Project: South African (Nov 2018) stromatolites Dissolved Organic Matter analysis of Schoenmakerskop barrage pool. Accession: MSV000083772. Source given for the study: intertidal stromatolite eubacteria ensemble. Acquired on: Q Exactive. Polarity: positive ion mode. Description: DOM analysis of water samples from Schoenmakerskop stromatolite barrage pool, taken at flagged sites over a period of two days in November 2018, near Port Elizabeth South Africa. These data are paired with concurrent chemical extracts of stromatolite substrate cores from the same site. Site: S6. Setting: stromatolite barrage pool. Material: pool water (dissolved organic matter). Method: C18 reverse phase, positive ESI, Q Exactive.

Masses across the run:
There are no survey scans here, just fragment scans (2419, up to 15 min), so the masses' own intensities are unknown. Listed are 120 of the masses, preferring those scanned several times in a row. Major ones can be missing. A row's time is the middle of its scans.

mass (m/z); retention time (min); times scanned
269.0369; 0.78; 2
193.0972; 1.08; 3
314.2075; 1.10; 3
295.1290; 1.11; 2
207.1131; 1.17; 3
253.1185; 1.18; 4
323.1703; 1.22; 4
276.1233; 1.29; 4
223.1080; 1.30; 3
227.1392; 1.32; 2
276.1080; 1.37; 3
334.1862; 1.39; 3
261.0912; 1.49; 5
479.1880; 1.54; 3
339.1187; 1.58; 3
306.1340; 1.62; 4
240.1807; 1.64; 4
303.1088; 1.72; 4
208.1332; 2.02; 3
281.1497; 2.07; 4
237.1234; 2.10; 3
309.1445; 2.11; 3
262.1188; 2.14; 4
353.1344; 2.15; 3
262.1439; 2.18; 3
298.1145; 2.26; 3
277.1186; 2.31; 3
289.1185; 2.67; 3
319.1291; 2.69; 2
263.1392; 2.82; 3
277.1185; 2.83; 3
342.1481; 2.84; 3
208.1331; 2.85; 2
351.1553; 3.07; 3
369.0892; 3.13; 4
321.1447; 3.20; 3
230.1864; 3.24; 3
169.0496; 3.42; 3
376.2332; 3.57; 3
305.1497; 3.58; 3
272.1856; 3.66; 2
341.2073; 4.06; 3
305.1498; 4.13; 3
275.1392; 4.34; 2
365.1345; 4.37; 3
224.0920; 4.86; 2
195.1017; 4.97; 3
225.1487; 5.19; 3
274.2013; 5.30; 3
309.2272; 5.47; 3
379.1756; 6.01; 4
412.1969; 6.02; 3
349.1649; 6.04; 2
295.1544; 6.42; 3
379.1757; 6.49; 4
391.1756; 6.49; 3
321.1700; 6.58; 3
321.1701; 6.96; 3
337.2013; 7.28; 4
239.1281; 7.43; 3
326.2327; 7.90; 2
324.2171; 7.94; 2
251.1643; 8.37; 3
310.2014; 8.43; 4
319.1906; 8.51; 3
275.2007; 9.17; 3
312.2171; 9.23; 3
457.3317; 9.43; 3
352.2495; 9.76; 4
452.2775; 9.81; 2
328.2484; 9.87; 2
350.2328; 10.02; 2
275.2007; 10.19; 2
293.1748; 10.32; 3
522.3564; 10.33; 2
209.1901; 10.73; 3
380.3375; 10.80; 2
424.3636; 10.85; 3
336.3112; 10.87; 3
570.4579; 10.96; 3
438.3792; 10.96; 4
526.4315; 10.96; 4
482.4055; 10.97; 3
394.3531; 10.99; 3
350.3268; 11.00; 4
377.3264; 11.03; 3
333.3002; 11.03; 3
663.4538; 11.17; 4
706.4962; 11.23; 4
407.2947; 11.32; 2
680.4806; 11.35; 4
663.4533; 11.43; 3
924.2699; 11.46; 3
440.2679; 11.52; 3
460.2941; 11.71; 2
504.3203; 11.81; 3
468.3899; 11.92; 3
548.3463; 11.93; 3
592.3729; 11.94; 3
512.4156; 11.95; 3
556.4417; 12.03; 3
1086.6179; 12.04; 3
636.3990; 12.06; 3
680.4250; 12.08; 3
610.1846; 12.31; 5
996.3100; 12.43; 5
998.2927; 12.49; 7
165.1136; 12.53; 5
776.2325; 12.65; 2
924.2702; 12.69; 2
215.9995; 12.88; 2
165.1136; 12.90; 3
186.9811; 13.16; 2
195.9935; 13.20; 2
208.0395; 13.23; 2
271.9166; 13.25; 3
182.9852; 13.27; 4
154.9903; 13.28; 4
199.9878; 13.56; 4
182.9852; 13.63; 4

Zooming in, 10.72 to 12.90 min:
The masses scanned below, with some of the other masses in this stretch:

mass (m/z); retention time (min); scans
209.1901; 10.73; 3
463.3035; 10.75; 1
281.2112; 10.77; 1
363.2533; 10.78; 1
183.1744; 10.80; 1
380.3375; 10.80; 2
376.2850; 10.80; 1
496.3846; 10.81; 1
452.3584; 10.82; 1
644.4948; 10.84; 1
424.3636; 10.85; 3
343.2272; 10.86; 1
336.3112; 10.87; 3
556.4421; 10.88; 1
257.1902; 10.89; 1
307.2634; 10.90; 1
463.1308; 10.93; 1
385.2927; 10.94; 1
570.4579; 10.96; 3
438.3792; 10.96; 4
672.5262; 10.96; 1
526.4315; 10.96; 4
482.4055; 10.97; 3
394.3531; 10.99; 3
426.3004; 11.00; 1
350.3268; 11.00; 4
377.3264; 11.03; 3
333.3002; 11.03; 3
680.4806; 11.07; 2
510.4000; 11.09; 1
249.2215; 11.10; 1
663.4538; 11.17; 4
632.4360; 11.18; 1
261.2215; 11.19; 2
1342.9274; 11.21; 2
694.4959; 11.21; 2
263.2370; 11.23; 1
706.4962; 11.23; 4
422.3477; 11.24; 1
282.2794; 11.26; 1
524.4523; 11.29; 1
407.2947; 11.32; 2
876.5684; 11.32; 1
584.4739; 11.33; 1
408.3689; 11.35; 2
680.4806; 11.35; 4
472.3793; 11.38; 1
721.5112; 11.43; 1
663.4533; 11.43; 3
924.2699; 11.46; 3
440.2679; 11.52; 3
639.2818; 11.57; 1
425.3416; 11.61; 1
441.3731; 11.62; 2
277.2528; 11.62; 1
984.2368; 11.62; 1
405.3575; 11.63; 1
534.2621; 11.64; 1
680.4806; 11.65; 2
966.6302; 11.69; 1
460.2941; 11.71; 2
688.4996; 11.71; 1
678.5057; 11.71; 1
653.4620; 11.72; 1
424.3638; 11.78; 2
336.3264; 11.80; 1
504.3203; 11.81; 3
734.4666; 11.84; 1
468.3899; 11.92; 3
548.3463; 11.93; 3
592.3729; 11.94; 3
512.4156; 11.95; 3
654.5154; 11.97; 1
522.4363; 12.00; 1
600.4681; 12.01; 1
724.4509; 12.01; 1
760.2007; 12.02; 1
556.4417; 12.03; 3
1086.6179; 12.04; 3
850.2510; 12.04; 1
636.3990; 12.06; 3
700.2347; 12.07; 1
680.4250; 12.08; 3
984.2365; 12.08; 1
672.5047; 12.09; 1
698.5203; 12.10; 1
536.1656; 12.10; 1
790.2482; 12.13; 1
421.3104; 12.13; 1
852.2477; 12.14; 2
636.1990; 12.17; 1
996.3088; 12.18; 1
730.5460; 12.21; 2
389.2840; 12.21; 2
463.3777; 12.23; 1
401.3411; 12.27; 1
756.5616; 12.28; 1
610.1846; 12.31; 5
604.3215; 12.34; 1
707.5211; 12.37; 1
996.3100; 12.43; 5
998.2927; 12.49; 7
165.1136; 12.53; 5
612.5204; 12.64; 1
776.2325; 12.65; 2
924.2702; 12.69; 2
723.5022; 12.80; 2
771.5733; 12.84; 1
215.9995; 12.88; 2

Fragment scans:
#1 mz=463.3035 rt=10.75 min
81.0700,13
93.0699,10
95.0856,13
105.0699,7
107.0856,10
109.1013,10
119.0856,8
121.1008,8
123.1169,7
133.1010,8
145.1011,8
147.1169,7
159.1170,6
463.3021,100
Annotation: C25H44NaO6+; most likely C25H44O6 as [M+Na]+. No structure assigned. Another ion of the same compound would help confirm this.
Peak assignments: 463.3021 C25H44NaO6+ (precursor); 159.1170 C12H15+; 147.1169 C11H15+; 145.1011 C11H13+; 123.1169 C9H15+; 119.0856 C9H11+; 109.1013 C8H13+; 107.0856 C8H11+; 105.0699 C8H9+; 95.0856 C7H11+; 93.0699 C7H9+; 81.0700 C6H9+

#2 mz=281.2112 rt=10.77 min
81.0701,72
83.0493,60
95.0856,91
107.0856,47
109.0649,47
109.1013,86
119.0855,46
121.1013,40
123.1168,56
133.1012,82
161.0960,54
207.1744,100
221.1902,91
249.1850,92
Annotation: C17H29O3+; most likely C17H28O3 as [M+H]+. No structure assigned.
Peak assignments: 249.1850 C16H25O2+; 221.1902 C15H25O+; 207.1744 C14H23O+; 123.1168 C9H15+; 119.0855 C9H11+; 109.1013 C8H13+; 109.0649 C7H9O+; 107.0856 C8H11+; 95.0856 C7H11+; 83.0493 C5H7O+; 81.0701 C6H9+
Chance of each structure for C17H28O3 [M+H]+: COC(=O)CCC1C(=O)CCC2C(C)(C)CCCC12C 0.07; juvenile hormone II, CCC1(C)OC1CCC(C)=CCCC(C)=CC(=O)OC 0.03; other 0.90

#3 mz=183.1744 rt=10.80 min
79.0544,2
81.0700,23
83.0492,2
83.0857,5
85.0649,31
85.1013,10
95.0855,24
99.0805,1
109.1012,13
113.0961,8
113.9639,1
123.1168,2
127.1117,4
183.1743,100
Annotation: C12H23O+; most likely C12H22O as [M+H]+. No structure assigned.
Peak assignments: 183.1743 C12H23O+ (precursor); 127.1117 C8H15O+; 123.1168 C9H15+; 113.0961 C7H13O+; 109.1012 C8H13+; 95.0855 C7H11+; 85.1013 C6H13+; 85.0649 C5H9O+; 83.0857 C6H11+; 83.0492 C5H7O+; 81.0700 C6H9+; 79.0544 C6H7+
Chance of each structure for C12H22O [M+H]+: 2-methylundec-2-en-4-one, CCCCCCCC(=O)C=C(C)C 0.18; 3-methylundec-2-en-4-one, CC=C(C)C(=O)CCCCCCC 0.04; other 0.78

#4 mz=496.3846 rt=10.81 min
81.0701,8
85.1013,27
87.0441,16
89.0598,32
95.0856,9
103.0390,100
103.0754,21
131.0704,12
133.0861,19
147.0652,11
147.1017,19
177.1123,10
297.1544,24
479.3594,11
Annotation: C25H54NO8+; most likely C25H50O8 as [M+NH4]+. No structure assigned. Likely class: Carboxylic acids and derivatives.
Peak assignments: 297.1544 C12H25O8+; 177.1123 C8H17O4+; 147.1017 C7H15O3+; 147.0652 C6H11O4+; 131.0704 C6H11O3+; 103.0754 C5H11O2+; 103.0390 C4H7O3+; 95.0856 C7H11+; 89.0598 C4H9O2+; 87.0441 C4H7O2+; 85.1013 C6H13+; 81.0701 C6H9+
Chance of each structure for C25H50O8 [M+NH4]+: CCCCCCCCCCCCCOCCOCCOCCOCCOCCOCC(=O)O 0.28; other 0.72

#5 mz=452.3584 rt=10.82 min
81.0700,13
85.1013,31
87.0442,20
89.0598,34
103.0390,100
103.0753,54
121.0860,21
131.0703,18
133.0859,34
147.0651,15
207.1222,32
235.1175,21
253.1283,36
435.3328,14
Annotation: C23H50NO7+; most likely C23H46O7 as [M+NH4]+. No structure assigned.
Peak assignments: 435.3328 C23H47O7+; 253.1283 C10H21O7+; 235.1175 C10H19O6+; 207.1222 C9H19O5+; 147.0651 C6H11O4+; 131.0703 C6H11O3+; 103.0753 C5H11O2+; 103.0390 C4H7O3+; 89.0598 C4H9O2+; 87.0442 C4H7O2+; 85.1013 C6H13+; 81.0700 C6H9+
Chance of each structure for C23H46O7 [M+NH4]+: CCCCCCCCCCCCCOC(=O)COCCOCCOCCOCCO 0.42; CCCCCCCCCCCCCOCCOCCOCCOCCOCC(=O)O 0.05; other 0.53

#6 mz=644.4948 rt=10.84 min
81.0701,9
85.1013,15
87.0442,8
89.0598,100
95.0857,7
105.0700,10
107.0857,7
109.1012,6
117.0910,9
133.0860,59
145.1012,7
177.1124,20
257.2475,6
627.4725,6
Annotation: C32H70NO11+; most likely C32H66O11 as [M+NH4]+. No structure assigned. Likely class: Organooxygen compounds.
Peak assignments: 257.2475 C16H33O2+; 177.1124 C8H17O4+; 145.1012 C11H13+; 117.0910 C6H13O2+; 109.1012 C8H13+; 107.0857 C8H11+; 105.0700 C8H9+; 95.0857 C7H11+; 89.0598 C4H9O2+; 87.0442 C4H7O2+; 85.1013 C6H13+; 81.0701 C6H9+
Chance of each structure for C32H66O11 [M+NH4]+: CCCCCCCCCCCCOCCOCCOCCOCCOCCOCCOCCOCCOCCOCCO 0.62; CC(C)CC(C)CC(CC(C)C)OCCOCCOCCOCCOCCOCCOCCOCCOCCOCCO 0.03; other 0.35

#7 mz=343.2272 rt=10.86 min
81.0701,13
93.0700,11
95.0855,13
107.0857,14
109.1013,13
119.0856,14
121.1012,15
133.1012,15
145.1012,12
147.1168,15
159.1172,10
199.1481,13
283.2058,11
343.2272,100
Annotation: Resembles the [M+H-H2O]+ spectrum of 7-hydroxy-10-(hydroxymethyl)-4,8,11,15-tetramethylbicyclo[11.2.0]pentadeca-4,8,14-trien-6-one (CC1=CC(=O)C(O)C(C)=CC(CO)C(C)CC2C=C(C)C2CC1, m/z 301.2162); the precursor differs by +C2H2O. (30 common, 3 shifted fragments) That gives C22H31O3+. Suggests an acetyl group added. The link is tentative.
Peak assignments: 343.2272 C22H31O3+ (precursor); 283.2058 C20H27O+; 199.1481 C15H19+; 159.1172 C12H15+; 147.1168 C11H15+; 145.1012 C11H13+; 119.0856 C9H11+; 109.1013 C8H13+; 107.0857 C8H11+; 95.0855 C7H11+; 93.0700 C7H9+; 81.0701 C6H9+

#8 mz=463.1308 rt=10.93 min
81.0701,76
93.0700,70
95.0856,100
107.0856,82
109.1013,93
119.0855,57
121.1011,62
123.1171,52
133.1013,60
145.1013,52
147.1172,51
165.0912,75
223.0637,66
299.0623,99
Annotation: Likely siloxane background ion.

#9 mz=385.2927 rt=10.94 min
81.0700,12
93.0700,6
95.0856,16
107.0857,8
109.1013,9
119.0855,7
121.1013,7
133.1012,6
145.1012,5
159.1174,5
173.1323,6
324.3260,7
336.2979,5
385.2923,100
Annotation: Tentatively 3,6,9,12-Tetraoxatetracosan-1-ol, CCCCCCCCCCCCOCCOCCOCCOCCO or a related isomer (C20H42O5, [M+Na]+). Likely class: Organooxygen compounds. Another ion of the same compound would help confirm this.
Peak assignments: 385.2923 C20H42NaO5+ (precursor); 173.1323 C13H17+; 159.1174 C12H15+; 145.1012 C11H13+; 119.0855 C9H11+; 109.1013 C8H13+; 107.0857 C8H11+; 95.0856 C7H11+; 93.0700 C7H9+; 81.0700 C6H9+

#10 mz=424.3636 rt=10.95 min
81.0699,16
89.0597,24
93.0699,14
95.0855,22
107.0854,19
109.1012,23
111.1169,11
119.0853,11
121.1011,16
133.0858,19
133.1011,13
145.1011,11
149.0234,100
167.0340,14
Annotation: The ion is C22H50NO6+. Likely class: Organooxygen compounds.
Peak assignments: 145.1011 C11H13+; 119.0853 C9H11+; 111.1169 C8H15+; 109.1012 C8H13+; 107.0854 C8H11+; 95.0855 C7H11+; 93.0699 C7H9+; 81.0699 C6H9+

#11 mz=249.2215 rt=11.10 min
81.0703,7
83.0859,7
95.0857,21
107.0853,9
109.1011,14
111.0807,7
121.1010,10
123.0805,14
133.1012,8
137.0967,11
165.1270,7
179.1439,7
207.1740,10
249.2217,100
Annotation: The ion is C17H29O+.
Peak assignments: 249.2217 C17H29O+ (precursor); 207.1740 C14H23O+; 179.1439 C12H19O+; 165.1270 C11H17O+; 137.0967 C9H13O+; 111.0807 C7H11O+; 109.1011 C8H13+; 107.0853 C8H11+; 95.0857 C7H11+; 83.0859 C6H11+; 81.0703 C6H9+

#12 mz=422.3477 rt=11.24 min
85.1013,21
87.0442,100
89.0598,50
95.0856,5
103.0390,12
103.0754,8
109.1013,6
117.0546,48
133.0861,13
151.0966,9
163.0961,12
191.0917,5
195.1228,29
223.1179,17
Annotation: C22H48NO6+; most likely C22H44O6 as [M+NH4]+. No structure assigned.
Peak assignments: 223.1179 C9H19O6+; 195.1228 C8H19O5+; 191.0917 C8H15O5+; 163.0961 C7H15O4+; 151.0966 C6H15O4+; 117.0546 C5H9O3+; 109.1013 C8H13+; 103.0754 C5H11O2+; 103.0390 C4H7O3+; 95.0856 C7H11+; 87.0442 C4H7O2+; 85.1013 C6H13+
Chance of each structure for C22H44O6 [M+NH4]+: methyl 2-[2-[2-(2-tridecoxyethoxy)ethoxy]ethoxy]acetate, CCCCCCCCCCCCCOCCOCCOCCOCC(=O)OC 0.14; methyl 3-[2-[2-(2-dodecoxyethoxy)ethoxy]ethoxy]propanoate, CCCCCCCCCCCCOCCOCCOCCOCCC(=O)OC 0.05; other 0.81

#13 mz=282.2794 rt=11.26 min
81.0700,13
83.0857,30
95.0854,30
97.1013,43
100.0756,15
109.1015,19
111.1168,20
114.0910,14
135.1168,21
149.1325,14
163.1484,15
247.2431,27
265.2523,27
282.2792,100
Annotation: The ion is C18H36NO+. Possibly formed in the source.
Peak assignments: 282.2792 C18H36NO+ (precursor); 265.2523 C18H33O+; 149.1325 C11H17+; 135.1168 C10H15+; 114.0910 C6H12NO+; 111.1168 C8H15+; 109.1015 C8H13+; 100.0756 C5H10NO+; 97.1013 C7H13+; 95.0854 C7H11+; 83.0857 C6H11+; 81.0700 C6H9+

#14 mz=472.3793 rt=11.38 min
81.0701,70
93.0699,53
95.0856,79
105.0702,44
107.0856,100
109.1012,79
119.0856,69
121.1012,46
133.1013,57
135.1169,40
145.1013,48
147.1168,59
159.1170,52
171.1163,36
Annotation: The ion is C30H50NO3+.
Peak assignments: 171.1163 C13H15+; 159.1170 C12H15+; 147.1168 C11H15+; 145.1013 C11H13+; 135.1169 C10H15+; 119.0856 C9H11+; 109.1012 C8H13+; 107.0856 C8H11+; 105.0702 C8H9+; 95.0856 C7H11+; 93.0699 C7H9+; 81.0701 C6H9+

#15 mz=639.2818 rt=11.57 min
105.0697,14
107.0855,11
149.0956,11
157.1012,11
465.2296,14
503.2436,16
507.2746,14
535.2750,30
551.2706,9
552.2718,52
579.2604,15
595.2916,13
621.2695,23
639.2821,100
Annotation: Ion formula probably C36H39N4O7+.
Peak assignments: 639.2821 C36H39N4O7+ (precursor); 621.2695 C36H37N4O6+; 595.2916 C35H39N4O5+; 579.2604 C34H35N4O5+; 157.1012 C12H13+; 149.0956 C10H13O+; 107.0855 C8H11+; 105.0697 C8H9+

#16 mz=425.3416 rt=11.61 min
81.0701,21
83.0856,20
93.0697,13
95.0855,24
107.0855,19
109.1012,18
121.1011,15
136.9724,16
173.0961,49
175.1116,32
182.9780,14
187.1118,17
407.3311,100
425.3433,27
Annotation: The ion is C29H45O2+. Likely class: Steroids and steroid derivatives.
Peak assignments: 425.3433 C29H45O2+ (precursor); 407.3311 C29H43O+; 187.1118 C13H15O+; 175.1116 C12H15O+; 173.0961 C12H13O+; 109.1012 C8H13+; 107.0855 C8H11+; 95.0855 C7H11+; 93.0697 C7H9+; 83.0856 C6H11+; 81.0701 C6H9+

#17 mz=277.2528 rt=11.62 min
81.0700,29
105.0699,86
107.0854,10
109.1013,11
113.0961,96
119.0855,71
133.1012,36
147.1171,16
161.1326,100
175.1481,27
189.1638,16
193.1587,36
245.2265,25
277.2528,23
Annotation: The ion is C19H33O+.
Peak assignments: 277.2528 C19H33O+ (precursor); 245.2265 C18H29+; 193.1587 C13H21O+; 189.1638 C14H21+; 175.1481 C13H19+; 161.1326 C12H17+; 147.1171 C11H15+; 119.0855 C9H11+; 113.0961 C7H13O+; 109.1013 C8H13+; 107.0854 C8H11+; 105.0699 C8H9+; 81.0700 C6H9+

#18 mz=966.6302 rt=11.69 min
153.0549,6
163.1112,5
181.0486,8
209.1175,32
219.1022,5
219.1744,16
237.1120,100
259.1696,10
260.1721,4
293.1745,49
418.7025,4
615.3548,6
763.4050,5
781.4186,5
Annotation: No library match. No formula scored well. By mass alone: 163.1112 C11H15O+, 153.0549 C8H9O3+.

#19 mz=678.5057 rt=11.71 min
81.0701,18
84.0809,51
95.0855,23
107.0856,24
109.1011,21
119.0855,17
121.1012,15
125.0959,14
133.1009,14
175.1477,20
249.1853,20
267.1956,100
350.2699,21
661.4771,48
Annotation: The ion is best explained as C38H68N3O7+.
Peak assignments: 661.4771 C38H65N2O7+; 350.2699 C21H36NO3+; 267.1956 C16H27O3+; 249.1853 C16H25O2+; 175.1477 C13H19+; 125.0959 C8H13O+; 119.0855 C9H11+; 109.1011 C8H13+; 107.0856 C8H11+; 95.0855 C7H11+; 84.0809 C5H10N+; 81.0701 C6H9+

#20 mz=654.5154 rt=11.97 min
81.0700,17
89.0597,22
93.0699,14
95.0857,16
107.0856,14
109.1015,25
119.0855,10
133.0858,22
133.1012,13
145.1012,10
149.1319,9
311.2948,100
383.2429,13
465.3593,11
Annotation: C34H72NO10+; most likely C34H68O10 as [M+NH4]+. No structure assigned.
Peak assignments: 311.2948 C20H39O2+; 149.1319 C11H17+; 145.1012 C11H13+; 119.0855 C9H11+; 109.1015 C8H13+; 107.0856 C8H11+; 95.0857 C7H11+; 93.0699 C7H9+; 81.0700 C6H9+
Chance of each structure for C34H68O10 [M+NH4]+: CCCCCCCCCCCCCCCCCC(=O)OCCOCCOCCOCCOCCOCCOCCOCCO 0.26; other 0.74

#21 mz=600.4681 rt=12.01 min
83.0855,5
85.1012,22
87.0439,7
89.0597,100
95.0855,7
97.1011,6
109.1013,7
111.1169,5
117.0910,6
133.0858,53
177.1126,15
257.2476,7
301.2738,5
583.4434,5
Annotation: The ion is C30H66NO10+.
Peak assignments: 301.2738 C18H37O3+; 257.2476 C16H33O2+; 177.1126 C8H17O4+; 117.0910 C6H13O2+; 111.1169 C8H15+; 109.1013 C8H13+; 97.1011 C7H13+; 95.0855 C7H11+; 89.0597 C4H9O2+; 87.0439 C4H7O2+; 85.1012 C6H13+; 83.0855 C6H11+

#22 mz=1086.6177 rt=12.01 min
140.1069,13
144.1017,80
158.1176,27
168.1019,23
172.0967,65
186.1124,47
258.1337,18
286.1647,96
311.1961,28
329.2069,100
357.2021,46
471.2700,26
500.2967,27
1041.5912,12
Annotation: Tentatively CCC1NC(=O)C(C)OC(=O)C(C(C)C)NC(=O)C(C(C)C)OC(=O)C(C(C)C)NC(=O)C(C)OC(=O)C(C(C)C)NC(=O)C(C(C)C)OC(=O)C(C(C)C)NC(=O)C(C)OC(=O)C(C)NC(=O)C(C(C)C)OC1=O or a related isomer (C51H84N6O18, [M+NH4]+).
Peak assignments: 357.2021 C17H29N2O6+; 329.2069 C16H29N2O5+; 311.1961 C16H27N2O4+; 286.1647 C14H24NO5+; 258.1337 C12H20NO5+; 186.1124 C9H16NO3+; 172.0967 C8H14NO3+; 168.1019 C9H14NO2+; 158.1176 C8H16NO2+; 144.1017 C7H14NO2+; 140.1069 C8H14NO+

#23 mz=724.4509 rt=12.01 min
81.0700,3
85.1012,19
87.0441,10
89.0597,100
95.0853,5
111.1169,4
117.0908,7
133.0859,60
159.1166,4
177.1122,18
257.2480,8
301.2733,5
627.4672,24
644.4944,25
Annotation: Tentatively CCCCCCCCCCCCOCCOCCOCCOCCOCCOCCOCCOCCOCCOCCOS(=O)(=O)O or a related isomer (C32H66O14S, [M+NH4]+). Likely class: Organic sulfuric acids and derivatives.
Peak assignments: 627.4672 C32H67O11+; 301.2733 C18H37O3+; 257.2480 C16H33O2+; 177.1122 C8H17O4+; 117.0908 C6H13O2+; 95.0853 C7H11+; 89.0597 C4H9O2+; 87.0441 C4H7O2+; 85.1012 C6H13+

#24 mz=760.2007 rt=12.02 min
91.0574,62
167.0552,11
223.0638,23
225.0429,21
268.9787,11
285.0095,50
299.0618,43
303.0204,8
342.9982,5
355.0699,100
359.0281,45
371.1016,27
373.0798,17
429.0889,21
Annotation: Likely siloxane background ion.

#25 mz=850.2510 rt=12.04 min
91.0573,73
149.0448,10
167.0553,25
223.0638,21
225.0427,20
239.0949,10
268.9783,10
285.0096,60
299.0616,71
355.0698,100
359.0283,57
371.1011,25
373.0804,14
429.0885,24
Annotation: Likely siloxane background ion.

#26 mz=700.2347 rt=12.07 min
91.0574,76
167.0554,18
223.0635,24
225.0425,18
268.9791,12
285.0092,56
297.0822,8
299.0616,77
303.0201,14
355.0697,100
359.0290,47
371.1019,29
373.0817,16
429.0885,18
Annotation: Likely siloxane background ion.

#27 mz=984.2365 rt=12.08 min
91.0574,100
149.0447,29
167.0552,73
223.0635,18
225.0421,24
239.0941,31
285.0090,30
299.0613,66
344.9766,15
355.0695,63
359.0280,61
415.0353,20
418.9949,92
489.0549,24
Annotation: Likely siloxane background ion.

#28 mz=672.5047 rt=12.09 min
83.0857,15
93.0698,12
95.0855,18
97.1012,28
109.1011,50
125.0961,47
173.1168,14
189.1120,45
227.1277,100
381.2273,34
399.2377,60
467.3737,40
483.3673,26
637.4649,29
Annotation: Ion formula probably C37H70NO9+.
Peak assignments: 483.3673 C28H51O6+; 467.3737 C28H51O5+; 399.2377 C21H35O7+; 227.1277 C12H19O4+; 189.1120 C9H17O4+; 173.1168 C9H17O3+; 125.0961 C8H13O+; 109.1011 C8H13+; 97.1012 C7H13+; 95.0855 C7H11+; 93.0698 C7H9+; 83.0857 C6H11+

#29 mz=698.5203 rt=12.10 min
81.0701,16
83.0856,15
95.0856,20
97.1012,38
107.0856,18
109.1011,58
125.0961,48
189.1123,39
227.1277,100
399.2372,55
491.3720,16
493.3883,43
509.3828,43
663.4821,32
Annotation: Ion formula probably C39H72NO9+.
Peak assignments: 663.4821 C39H67O8+; 509.3828 C30H53O6+; 493.3883 C30H53O5+; 491.3720 C30H51O5+; 399.2372 C21H35O7+; 227.1277 C12H19O4+; 189.1123 C9H17O4+; 125.0961 C8H13O+; 109.1011 C8H13+; 107.0856 C8H11+; 97.1012 C7H13+; 95.0856 C7H11+; 83.0856 C6H11+; 81.0701 C6H9+

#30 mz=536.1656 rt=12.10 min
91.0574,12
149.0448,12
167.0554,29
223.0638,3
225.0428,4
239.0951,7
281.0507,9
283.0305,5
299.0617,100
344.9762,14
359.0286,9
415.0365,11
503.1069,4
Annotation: Likely siloxane background ion.

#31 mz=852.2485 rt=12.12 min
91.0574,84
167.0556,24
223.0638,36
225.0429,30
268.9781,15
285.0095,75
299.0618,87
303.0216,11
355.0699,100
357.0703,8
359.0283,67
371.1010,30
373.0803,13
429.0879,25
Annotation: Likely siloxane background ion.

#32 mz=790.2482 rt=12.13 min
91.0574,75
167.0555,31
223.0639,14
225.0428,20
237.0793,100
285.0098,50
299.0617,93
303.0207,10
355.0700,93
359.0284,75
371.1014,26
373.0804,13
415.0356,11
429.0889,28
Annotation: Likely siloxane background ion.

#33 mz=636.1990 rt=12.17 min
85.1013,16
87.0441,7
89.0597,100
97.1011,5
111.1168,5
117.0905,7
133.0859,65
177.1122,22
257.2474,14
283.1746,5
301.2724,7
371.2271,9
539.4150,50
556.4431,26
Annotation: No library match. No formula scored well. By mass alone: 111.1168 C8H15+, 89.0597 C4H9O2+, 87.0441 C4H7O2+, 85.1013 C6H13+. Commonly read as 89.0597 (polyethylene glycol unit), though other structures fit.

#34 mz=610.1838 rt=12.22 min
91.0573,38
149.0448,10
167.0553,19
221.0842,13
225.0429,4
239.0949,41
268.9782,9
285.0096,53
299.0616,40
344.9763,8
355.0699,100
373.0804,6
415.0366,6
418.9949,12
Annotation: Likely siloxane background ion.

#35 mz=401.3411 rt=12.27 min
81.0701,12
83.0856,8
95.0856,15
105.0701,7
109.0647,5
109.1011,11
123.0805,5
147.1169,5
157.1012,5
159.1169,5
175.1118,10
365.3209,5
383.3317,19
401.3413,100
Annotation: Likely 7-Oxocholesterol, CC(C)CCCC(C)C1CCC2C3C(=O)C=C4CC(O)CCC4(C)C3CCC12C or a close isomer (C27H44O2, [M+H]+).
Peak assignments: 401.3413 C27H45O2+ (precursor); 383.3317 C27H43O+; 365.3209 C27H41+; 175.1118 C12H15O+; 159.1169 C12H15+; 157.1012 C12H13+; 147.1169 C11H15+; 109.1011 C8H13+; 109.0647 C7H9O+; 105.0701 C8H9+; 95.0856 C7H11+; 83.0856 C6H11+; 81.0701 C6H9+
Chance of each structure for C27H44O2 [M+H]+: 7-Oxocholesterol, CC(C)CCCC(C)C1CCC2C3C(=O)C=C4CC(O)CCC4(C)C3CCC12C 0.44; CC(C)CCCC(C)C1CCC2C3C(=O)C4OC45CCCCC5(C)C3CCC12C 0.06; 7-Dehydrocholesterol 5,6-oxide, CC(C)CCCC(C)C1CCC2C3=CC4OC45CC(O)CCC5(C)C3CCC21C 0.04; other 0.46

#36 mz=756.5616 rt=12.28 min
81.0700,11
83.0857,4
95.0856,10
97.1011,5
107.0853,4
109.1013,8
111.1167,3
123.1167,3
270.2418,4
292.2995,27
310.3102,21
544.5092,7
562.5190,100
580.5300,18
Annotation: Tentatively CCCCC=CCCCCCCCCC(O)C(=O)NC(COC1OC(C(=O)O)C(O)C(O)C1O)C(O)CCCCCCCCCC=CCCCCCC or a related isomer (C42H77NO10, [M+H]+).
Peak assignments: 580.5300 C36H70NO4+; 562.5190 C36H68NO3+; 544.5092 C36H66NO2+; 310.3102 C20H40NO+; 292.2995 C20H38N+; 109.1013 C8H13+; 97.1011 C7H13+; 95.0856 C7H11+; 83.0857 C6H11+; 81.0700 C6H9+
Chance of each structure for C42H77NO10 [M+H]+: CCCCC=CCCCCCCCCC(O)C(=O)NC(COC1OC(C(=O)O)C(O)C(O)C1O)C(O)CCCCCCCCCC=CCCCCCC 0.20; other 0.80

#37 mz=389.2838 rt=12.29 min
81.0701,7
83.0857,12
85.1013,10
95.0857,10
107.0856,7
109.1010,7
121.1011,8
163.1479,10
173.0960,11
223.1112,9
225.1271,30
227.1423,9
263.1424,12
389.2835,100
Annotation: Ion formula probably C28H37O+. Another ion of the same compound would help confirm this.
Peak assignments: 389.2835 C28H37O+ (precursor); 263.1424 C19H19O+; 227.1423 C16H19O+; 225.1271 C16H17O+; 223.1112 C16H15O+; 173.0960 C12H13O+; 163.1479 C12H19+; 109.1010 C8H13+; 107.0856 C8H11+; 95.0857 C7H11+; 85.1013 C6H13+; 83.0857 C6H11+; 81.0701 C6H9+

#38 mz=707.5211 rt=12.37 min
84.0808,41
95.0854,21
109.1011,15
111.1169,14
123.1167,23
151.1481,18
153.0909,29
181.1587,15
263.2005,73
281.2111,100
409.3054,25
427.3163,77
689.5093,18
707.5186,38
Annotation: C40H71N2O8+; most likely C40H70N2O8 as [M+H]+. No structure assigned.
Peak assignments: 707.5186 C40H71N2O8+ (precursor); 689.5093 C40H69N2O7+; 427.3163 C23H43N2O5+; 409.3054 C23H41N2O4+; 281.2111 C17H29O3+; 263.2005 C17H27O2+; 181.1587 C12H21O+; 153.0909 C9H13O2+; 151.1481 C11H19+; 123.1167 C9H15+; 111.1169 C8H15+; 109.1011 C8H13+; 95.0854 C7H11+; 84.0808 C5H10N+

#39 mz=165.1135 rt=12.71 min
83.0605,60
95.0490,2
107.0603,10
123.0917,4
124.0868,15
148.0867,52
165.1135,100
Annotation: The ion is C8H13N4+.
Peak assignments: 165.1135 C8H13N4+ (precursor); 148.0867 C8H10N3+; 124.0868 C6H10N3+; 107.0603 C6H7N2+; 83.0605 C4H7N2+

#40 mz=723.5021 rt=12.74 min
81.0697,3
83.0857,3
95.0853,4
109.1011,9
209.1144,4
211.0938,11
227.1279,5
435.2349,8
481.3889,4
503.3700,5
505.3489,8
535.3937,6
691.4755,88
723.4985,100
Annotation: C39H72NaO10+; most likely C39H72O10 as [M+Na]+. No structure assigned. Likely class: Glycerolipids.
Peak assignments: 723.4985 C39H72NaO10+ (precursor); 691.4755 C38H68NaO9+; 505.3489 C28H50NaO6+; 503.3700 C29H52NaO5+; 481.3889 C29H53O5+; 435.2349 C22H36NaO7+; 227.1279 C12H19O4+; 211.0938 C9H16NaO4+; 209.1144 C10H18NaO3+; 109.1011 C8H13+; 95.0853 C7H11+

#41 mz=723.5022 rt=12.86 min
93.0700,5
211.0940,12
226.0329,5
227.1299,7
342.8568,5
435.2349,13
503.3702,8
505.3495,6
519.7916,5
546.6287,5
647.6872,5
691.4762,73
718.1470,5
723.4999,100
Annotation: C39H72NaO10+; most likely C39H72O10 as [M+Na]+. No structure assigned. Likely class: Glycerolipids. A better scan would help confirm this.
Peak assignments: 723.4999 C39H72NaO10+ (precursor); 691.4762 C38H68NaO9+; 505.3495 C28H50NaO6+; 503.3702 C29H52NaO5+; 435.2349 C22H36NaO7+; 211.0940 C9H16NaO4+; 93.0700 C7H9+

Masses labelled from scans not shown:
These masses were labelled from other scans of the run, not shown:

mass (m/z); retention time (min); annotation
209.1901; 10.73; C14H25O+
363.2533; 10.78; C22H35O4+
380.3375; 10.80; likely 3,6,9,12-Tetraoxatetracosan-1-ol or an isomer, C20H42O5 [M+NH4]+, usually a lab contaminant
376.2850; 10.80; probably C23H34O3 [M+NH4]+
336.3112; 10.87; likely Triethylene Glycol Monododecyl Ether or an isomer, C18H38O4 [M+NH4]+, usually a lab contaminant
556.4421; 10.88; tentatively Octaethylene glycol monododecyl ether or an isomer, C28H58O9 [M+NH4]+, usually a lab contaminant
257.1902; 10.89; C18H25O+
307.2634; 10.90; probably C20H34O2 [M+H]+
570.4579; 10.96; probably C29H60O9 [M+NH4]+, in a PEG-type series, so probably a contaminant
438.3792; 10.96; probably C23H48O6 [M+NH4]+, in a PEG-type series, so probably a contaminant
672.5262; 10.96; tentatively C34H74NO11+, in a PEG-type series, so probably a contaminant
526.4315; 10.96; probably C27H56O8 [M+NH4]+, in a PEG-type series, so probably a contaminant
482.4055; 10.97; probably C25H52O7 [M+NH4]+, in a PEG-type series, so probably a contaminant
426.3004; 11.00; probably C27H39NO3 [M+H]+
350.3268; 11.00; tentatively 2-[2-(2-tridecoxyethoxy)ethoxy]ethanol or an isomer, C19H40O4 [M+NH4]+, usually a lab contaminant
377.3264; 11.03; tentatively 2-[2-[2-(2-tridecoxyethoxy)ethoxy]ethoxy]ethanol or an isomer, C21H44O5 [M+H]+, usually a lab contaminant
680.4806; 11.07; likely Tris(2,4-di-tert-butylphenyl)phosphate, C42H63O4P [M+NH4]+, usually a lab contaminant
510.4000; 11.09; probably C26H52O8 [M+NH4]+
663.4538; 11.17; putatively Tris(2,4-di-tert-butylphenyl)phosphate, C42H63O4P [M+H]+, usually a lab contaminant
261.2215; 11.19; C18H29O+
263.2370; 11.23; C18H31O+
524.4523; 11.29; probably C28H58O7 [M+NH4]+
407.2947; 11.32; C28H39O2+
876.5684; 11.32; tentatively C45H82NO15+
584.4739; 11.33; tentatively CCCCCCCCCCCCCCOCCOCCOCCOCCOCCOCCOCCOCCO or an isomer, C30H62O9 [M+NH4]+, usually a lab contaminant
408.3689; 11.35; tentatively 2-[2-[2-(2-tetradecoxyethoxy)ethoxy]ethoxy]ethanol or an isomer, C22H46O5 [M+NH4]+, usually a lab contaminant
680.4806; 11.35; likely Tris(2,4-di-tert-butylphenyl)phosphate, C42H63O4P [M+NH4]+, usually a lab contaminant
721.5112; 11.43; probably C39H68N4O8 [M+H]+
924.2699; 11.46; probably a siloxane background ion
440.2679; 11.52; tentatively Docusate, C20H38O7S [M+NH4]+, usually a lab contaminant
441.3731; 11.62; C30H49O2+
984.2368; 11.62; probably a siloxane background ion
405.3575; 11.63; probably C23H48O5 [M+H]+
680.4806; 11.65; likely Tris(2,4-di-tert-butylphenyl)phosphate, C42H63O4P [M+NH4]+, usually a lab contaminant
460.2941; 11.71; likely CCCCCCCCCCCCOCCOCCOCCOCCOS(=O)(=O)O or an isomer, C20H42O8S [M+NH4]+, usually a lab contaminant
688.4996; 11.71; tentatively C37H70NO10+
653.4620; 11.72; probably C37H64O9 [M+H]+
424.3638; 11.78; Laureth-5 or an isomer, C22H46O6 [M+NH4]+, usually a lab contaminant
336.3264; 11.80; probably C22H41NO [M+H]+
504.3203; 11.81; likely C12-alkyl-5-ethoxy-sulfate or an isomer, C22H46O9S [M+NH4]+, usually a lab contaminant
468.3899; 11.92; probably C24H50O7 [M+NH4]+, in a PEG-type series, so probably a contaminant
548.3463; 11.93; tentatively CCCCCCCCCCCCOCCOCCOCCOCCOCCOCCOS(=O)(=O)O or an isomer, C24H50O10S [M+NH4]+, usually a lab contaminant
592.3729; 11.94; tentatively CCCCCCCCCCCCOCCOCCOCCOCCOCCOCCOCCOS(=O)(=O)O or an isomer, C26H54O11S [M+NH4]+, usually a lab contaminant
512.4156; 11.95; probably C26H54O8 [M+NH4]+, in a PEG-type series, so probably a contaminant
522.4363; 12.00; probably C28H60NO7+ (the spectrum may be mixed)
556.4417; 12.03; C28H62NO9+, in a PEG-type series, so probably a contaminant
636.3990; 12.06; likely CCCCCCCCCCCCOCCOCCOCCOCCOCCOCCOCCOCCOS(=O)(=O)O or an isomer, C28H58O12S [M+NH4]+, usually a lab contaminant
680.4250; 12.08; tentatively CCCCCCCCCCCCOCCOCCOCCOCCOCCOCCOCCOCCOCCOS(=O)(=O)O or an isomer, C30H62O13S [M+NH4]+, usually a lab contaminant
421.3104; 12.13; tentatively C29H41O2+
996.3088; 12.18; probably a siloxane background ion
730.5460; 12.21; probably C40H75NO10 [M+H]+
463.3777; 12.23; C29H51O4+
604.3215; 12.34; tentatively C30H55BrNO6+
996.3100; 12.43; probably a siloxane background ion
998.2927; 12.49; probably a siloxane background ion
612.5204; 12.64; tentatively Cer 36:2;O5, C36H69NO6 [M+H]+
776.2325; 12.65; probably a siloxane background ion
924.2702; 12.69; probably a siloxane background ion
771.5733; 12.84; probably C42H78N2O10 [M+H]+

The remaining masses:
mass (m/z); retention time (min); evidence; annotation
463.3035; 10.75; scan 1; probably C25H44O6 [M+Na]+
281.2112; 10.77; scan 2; probably C17H28O3 [M+H]+
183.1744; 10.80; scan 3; probably C12H22O [M+H]+
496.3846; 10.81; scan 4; probably C25H50O8 [M+NH4]+
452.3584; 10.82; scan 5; probably C23H46O7 [M+NH4]+
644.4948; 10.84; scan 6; probably C32H66O11 [M+NH4]+, in a PEG-type series, so probably a contaminant
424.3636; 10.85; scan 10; C22H50NO6+, in a PEG-type series, so probably a contaminant
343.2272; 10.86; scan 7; C22H31O3+
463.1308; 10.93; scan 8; probably a siloxane background ion
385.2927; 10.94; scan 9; tentatively 3,6,9,12-Tetraoxatetracosan-1-ol or an isomer, C20H42O5 [M+Na]+, usually a lab contaminant
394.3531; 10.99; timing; probably [M+NH4]+ of the molecule that gives 377.3264 (C21H44O5), usually a lab contaminant
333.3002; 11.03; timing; probably [M+H]+ of the molecule that gives 350.3268 (tentatively 2-[2-(2-tridecoxyethoxy)ethoxy]ethanol or an isomer), usually a lab contaminant
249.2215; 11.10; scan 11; C17H29O+
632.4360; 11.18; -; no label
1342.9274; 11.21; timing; probably [2M+NH4]+ of the molecule that gives 663.4538 (putatively Tris(2,4-di-tert-butylphenyl)phosphate), usually a lab contaminant
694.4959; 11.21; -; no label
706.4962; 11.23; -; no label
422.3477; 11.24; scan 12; probably C22H44O6 [M+NH4]+
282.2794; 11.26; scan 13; C18H36NO+
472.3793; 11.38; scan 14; C30H50NO3+
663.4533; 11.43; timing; probably [M+H]+ of the molecule that gives 680.4806 (likely Tris(2,4-di-tert-butylphenyl)phosphate), usually a lab contaminant
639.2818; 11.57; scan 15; tentatively C36H39N4O7+
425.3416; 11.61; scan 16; C29H45O2+
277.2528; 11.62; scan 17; C19H33O+
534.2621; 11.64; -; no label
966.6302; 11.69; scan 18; no label
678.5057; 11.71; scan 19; C38H68N3O7+
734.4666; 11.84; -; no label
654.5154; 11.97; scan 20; probably C34H68O10 [M+NH4]+
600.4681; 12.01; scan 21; C30H66NO10+, in a PEG-type series, so probably a contaminant
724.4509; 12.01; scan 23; tentatively CCCCCCCCCCCCOCCOCCOCCOCCOCCOCCOCCOCCOCCOCCOS(=O)(=O)O or an isomer, C32H66O14S [M+NH4]+, usually a lab contaminant
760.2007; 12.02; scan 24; probably a siloxane background ion
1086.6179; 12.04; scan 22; tentatively CCC1NC(=O)C(C)OC(=O)C(C(C)C)NC(=O)C(C(C)C)OC(=O)C(C(C)C)NC(=O)C(C)OC(=O)C(C(C)C)NC(=O)C(C(C)C)OC(=O)C(C(C)C)NC(=O)C(C)OC(=O)C(C)NC(=O)C(C(C)C)OC1=O or an isomer, C51H84N6O18 [M+NH4]+
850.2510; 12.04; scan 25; probably a siloxane background ion
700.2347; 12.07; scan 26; probably a siloxane background ion
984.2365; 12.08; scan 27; probably a siloxane background ion
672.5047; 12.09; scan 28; tentatively C37H70NO9+
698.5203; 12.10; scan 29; tentatively C39H72NO9+
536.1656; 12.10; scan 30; probably a siloxane background ion
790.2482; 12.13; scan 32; probably a siloxane background ion
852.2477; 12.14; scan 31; probably a siloxane background ion
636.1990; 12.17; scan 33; no label
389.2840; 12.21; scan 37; tentatively C28H37O+
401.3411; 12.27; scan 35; likely 7-Oxocholesterol or an isomer, C27H44O2 [M+H]+
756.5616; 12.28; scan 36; tentatively CCCCC=CCCCCCCCCC(O)C(=O)NC(COC1OC(C(=O)O)C(O)C(O)C1O)C(O)CCCCCCCCCC=CCCCCCC or an isomer, C42H77NO10 [M+H]+
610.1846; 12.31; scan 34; probably a siloxane background ion
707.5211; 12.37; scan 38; probably C40H70N2O8 [M+H]+
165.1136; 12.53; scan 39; C8H13N4+
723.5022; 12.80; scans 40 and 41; probably C39H72O10 [M+Na]+
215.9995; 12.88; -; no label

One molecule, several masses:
- At 11.00 min, 2 masses probably come from one molecule, tentatively 2-[2-(2-tridecoxyethoxy)ethoxy]ethanol or an isomer (C19H40O4), usually a lab contaminant: 350.3268 [M+NH4]+ and 333.3002 [M+H]+.
- At 11.03 min, 2 masses probably come from one molecule, tentatively 2-[2-[2-(2-tridecoxyethoxy)ethoxy]ethoxy]ethanol or an isomer (C21H44O5), usually a lab contaminant: 377.3264 [M+H]+ and 394.3531 [M+NH4]+.
- At 11.17 min, 2 masses probably come from one molecule, putatively Tris(2,4-di-tert-butylphenyl)phosphate (C42H63O4P), usually a lab contaminant: 663.4538 [M+H]+ and 1342.9274 [2M+NH4]+.
- At 11.35 min, 2 masses probably come from one molecule, likely Tris(2,4-di-tert-butylphenyl)phosphate (C42H63O4P), usually a lab contaminant: 680.4806 [M+NH4]+ and 663.4533 [M+H]+.